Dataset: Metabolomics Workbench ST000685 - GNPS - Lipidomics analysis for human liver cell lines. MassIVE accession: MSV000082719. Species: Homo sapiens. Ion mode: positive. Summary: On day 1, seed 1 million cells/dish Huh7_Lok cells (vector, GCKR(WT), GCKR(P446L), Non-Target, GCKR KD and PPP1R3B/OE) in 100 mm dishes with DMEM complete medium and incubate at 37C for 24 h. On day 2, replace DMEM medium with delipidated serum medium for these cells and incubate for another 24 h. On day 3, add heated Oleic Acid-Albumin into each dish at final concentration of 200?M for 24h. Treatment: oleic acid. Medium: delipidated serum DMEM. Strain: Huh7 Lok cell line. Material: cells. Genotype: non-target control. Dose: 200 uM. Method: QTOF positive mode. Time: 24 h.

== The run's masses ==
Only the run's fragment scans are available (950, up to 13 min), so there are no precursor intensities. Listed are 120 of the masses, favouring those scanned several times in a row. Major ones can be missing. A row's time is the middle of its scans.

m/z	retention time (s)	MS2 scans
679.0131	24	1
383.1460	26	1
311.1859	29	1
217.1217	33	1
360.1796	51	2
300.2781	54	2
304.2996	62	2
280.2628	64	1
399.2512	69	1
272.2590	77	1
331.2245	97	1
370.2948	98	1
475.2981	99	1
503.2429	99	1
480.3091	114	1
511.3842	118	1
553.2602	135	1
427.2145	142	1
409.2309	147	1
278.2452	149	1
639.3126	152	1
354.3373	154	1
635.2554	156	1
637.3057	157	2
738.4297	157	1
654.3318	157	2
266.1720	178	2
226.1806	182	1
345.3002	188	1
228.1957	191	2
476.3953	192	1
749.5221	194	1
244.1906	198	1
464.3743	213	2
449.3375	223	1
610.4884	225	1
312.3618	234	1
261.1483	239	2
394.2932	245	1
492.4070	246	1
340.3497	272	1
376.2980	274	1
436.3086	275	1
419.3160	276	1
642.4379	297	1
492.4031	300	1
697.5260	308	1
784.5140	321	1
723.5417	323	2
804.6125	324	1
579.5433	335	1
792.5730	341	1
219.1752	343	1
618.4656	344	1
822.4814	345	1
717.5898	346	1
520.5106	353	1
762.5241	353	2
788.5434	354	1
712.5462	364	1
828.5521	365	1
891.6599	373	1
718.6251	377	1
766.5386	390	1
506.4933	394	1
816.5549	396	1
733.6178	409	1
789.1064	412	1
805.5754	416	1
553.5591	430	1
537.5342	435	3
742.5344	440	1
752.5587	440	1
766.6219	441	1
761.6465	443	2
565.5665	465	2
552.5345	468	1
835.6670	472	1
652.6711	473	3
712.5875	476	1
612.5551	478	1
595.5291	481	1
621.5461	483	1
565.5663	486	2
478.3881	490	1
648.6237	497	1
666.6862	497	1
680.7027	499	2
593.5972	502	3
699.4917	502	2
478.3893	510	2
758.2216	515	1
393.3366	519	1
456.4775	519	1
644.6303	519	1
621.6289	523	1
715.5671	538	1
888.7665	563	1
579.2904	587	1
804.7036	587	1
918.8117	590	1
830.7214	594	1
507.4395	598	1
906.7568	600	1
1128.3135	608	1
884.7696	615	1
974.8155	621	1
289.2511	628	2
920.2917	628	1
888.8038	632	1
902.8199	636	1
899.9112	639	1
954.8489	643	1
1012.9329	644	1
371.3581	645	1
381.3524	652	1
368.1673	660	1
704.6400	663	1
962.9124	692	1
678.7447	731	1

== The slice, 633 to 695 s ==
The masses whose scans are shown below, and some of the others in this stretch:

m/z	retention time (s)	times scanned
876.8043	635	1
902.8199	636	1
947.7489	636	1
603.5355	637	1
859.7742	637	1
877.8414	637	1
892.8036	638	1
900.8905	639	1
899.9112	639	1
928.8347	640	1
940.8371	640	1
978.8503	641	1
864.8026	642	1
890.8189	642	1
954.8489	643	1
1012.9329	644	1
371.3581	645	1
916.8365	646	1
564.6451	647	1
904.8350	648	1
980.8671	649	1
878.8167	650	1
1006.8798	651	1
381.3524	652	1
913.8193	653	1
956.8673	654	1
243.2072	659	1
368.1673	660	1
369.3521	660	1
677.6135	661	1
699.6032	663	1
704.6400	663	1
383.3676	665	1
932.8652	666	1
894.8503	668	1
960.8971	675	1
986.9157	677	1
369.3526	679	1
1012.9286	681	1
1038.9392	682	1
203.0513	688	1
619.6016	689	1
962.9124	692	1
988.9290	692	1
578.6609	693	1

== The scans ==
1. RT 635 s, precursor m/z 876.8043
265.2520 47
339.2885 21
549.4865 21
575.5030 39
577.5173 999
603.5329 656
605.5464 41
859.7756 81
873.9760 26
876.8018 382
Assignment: triacylglycerol; TG 52:2; C55H102O6; [M+NH4]+. Only the total of carbons and double bonds is known.

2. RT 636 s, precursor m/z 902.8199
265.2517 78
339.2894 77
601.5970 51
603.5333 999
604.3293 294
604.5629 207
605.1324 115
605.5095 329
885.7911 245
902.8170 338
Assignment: Peaks explained: 885.7911 C57H105O6+, 605.5095 C38H69O5+, 604.5629 C39H74NO3+, 603.5333 C39H71O4+. The ion is C57H108NO6+. Confidence 1.00. Class: Glycerolipids.

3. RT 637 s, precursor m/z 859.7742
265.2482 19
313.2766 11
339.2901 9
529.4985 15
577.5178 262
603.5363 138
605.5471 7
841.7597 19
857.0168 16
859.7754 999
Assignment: Appears at about the same time as scan 1, and together they fit one molecule, C55H102O6, as [M+NH4]+ there and [M+H]+ here. That would make the ion C55H103O6+.

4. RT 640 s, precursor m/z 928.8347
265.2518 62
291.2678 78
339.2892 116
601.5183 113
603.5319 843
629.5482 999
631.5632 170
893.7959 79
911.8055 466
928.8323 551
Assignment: Fragment formulas: 911.8055 C59H107O6+, 631.5632 C41H75O4+, 629.5482 C41H73O4+, 603.5319 C39H71O4+, 601.5183 C39H69O4+, 339.2892 C21H39O3+. Level 3: TG 56:4 | C59H106O6 | [M+NH4]+. Only the total of carbons and double bonds is known.

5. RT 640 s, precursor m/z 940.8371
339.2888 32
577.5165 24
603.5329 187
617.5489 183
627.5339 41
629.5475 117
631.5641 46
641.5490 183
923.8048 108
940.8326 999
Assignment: Lipid: TG 57:5 (C60H106O6, [M+NH4]+).

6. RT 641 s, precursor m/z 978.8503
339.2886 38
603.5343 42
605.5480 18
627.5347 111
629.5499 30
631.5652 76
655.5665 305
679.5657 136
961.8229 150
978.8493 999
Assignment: Level 3: TG 60:7 | C63H108O6 | [M+NH4]+.

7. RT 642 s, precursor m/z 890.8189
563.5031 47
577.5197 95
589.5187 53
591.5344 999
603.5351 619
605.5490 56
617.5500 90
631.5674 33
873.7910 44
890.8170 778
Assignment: Assigned product ions: 617.5500 C40H73O4+, 605.5490 C39H73O4+, 603.5351 C39H71O4+, 591.5344 C38H71O4+, 589.5187 C38H69O4+, 577.5197 C37H69O4+. [M+NH4]+ of TG 53:2, C56H104O6 (rule-based lipid annotation).

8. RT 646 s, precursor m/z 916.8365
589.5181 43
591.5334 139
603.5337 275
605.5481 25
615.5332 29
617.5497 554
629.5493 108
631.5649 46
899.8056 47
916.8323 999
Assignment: Level 3: TG 55:3 | C58H106O6 | [M+NH4]+.

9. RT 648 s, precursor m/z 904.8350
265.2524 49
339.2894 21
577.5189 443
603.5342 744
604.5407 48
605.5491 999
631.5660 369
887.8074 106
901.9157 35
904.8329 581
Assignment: Level 3: TG 54:2 | C57H106O6 | [M+NH4]+.

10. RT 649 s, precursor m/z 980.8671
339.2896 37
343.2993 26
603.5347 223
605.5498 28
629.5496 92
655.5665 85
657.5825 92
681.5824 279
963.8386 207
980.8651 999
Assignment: triacylglycerol; TG 60:6; C63H110O6; [M+NH4]+.

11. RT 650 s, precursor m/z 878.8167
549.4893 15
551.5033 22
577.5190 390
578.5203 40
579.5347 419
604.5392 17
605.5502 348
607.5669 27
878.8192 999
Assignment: [M+NH4]+ of TG 52:1, C55H104O6 (rule-based lipid annotation).

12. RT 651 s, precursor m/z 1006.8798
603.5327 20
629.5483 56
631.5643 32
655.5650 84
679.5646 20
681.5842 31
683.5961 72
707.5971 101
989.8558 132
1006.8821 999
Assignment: The ion is C65H116NO6+. Confidence 0.97. Class: Glycerolipids.

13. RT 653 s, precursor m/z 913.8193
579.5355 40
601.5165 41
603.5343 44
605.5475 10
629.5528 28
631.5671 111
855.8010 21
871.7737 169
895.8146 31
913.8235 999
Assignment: Best ion formula, uncertain: C59H109O6+. Confidence 0.61.

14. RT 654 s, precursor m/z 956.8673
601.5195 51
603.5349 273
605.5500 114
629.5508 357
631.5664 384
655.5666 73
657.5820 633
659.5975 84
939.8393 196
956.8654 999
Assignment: Fragments: 939.8393 C61H111O6+, 657.5820 C43H77O4+, 631.5664 C41H75O4+, 629.5508 C41H73O4+, 605.5500 C39H73O4+, 603.5349 C39H71O4+. Lipid: TG 58:4 (C61H110O6, [M+NH4]+). Sum composition; the individual chains are not resolved.

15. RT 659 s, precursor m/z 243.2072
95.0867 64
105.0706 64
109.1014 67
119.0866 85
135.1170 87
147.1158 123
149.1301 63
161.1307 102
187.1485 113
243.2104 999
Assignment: Low-mass fragments fit 135.1170 C10H15+, 109.1014 C8H13+. Formula: undetermined. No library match.

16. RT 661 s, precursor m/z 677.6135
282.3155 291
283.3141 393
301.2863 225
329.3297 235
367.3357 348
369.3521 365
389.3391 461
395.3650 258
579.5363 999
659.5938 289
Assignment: Formula: undetermined. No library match.

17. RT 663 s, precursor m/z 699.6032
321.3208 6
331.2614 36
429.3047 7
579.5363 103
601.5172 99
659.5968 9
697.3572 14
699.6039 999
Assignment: Likely inorganic or metal-containing ion. Confidence 0.80.

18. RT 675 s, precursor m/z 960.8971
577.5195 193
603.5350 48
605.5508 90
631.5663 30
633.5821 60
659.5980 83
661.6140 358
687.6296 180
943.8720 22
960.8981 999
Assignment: Lipid: TG 58:2 (C61H114O6, [M+NH4]+).

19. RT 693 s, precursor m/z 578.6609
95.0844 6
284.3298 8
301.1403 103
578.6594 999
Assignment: Best ion formula, uncertain: C40H84N+.

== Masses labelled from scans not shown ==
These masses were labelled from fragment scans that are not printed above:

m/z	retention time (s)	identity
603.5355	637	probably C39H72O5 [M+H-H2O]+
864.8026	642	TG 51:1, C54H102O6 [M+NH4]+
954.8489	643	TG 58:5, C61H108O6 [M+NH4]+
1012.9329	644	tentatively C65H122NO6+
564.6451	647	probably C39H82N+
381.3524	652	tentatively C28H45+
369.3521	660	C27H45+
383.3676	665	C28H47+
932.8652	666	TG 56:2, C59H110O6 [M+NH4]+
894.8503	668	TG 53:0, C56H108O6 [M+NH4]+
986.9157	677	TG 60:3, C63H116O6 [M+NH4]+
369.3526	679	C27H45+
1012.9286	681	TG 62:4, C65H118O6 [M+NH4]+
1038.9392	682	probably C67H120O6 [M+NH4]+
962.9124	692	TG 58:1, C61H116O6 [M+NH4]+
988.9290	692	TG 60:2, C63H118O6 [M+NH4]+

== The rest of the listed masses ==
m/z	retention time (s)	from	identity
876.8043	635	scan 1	TG 52:2, C55H102O6 [M+NH4]+
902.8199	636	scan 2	C57H108NO6+
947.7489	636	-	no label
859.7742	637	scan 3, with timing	probably [M+H]+ of the molecule that gives 876.8043 (TG 52:2)
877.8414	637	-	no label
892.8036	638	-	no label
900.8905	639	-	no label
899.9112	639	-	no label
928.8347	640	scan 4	TG 56:4, C59H106O6 [M+NH4]+
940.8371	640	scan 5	TG 57:5, C60H106O6 [M+NH4]+
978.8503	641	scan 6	TG 60:7, C63H108O6 [M+NH4]+
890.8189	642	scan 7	TG 53:2, C56H104O6 [M+NH4]+
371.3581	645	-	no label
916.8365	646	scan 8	TG 55:3, C58H106O6 [M+NH4]+
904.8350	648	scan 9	TG 54:2, C57H106O6 [M+NH4]+
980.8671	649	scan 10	TG 60:6, C63H110O6 [M+NH4]+
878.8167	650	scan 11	TG 52:1, C55H104O6 [M+NH4]+
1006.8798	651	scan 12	C65H116NO6+
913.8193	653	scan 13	tentatively C59H109O6+
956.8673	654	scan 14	TG 58:4, C61H110O6 [M+NH4]+
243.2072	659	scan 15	no label
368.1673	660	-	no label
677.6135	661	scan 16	no label
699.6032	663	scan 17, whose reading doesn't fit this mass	no label
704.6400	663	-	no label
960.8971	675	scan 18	TG 58:2, C61H114O6 [M+NH4]+
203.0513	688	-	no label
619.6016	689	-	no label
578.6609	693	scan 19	tentatively C40H84N+

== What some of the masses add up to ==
- At 635 s, 2 masses probably come from one molecule, TG 52:2 (C55H102O6): 876.8043 [M+NH4]+ and 859.7742 [M+H]+.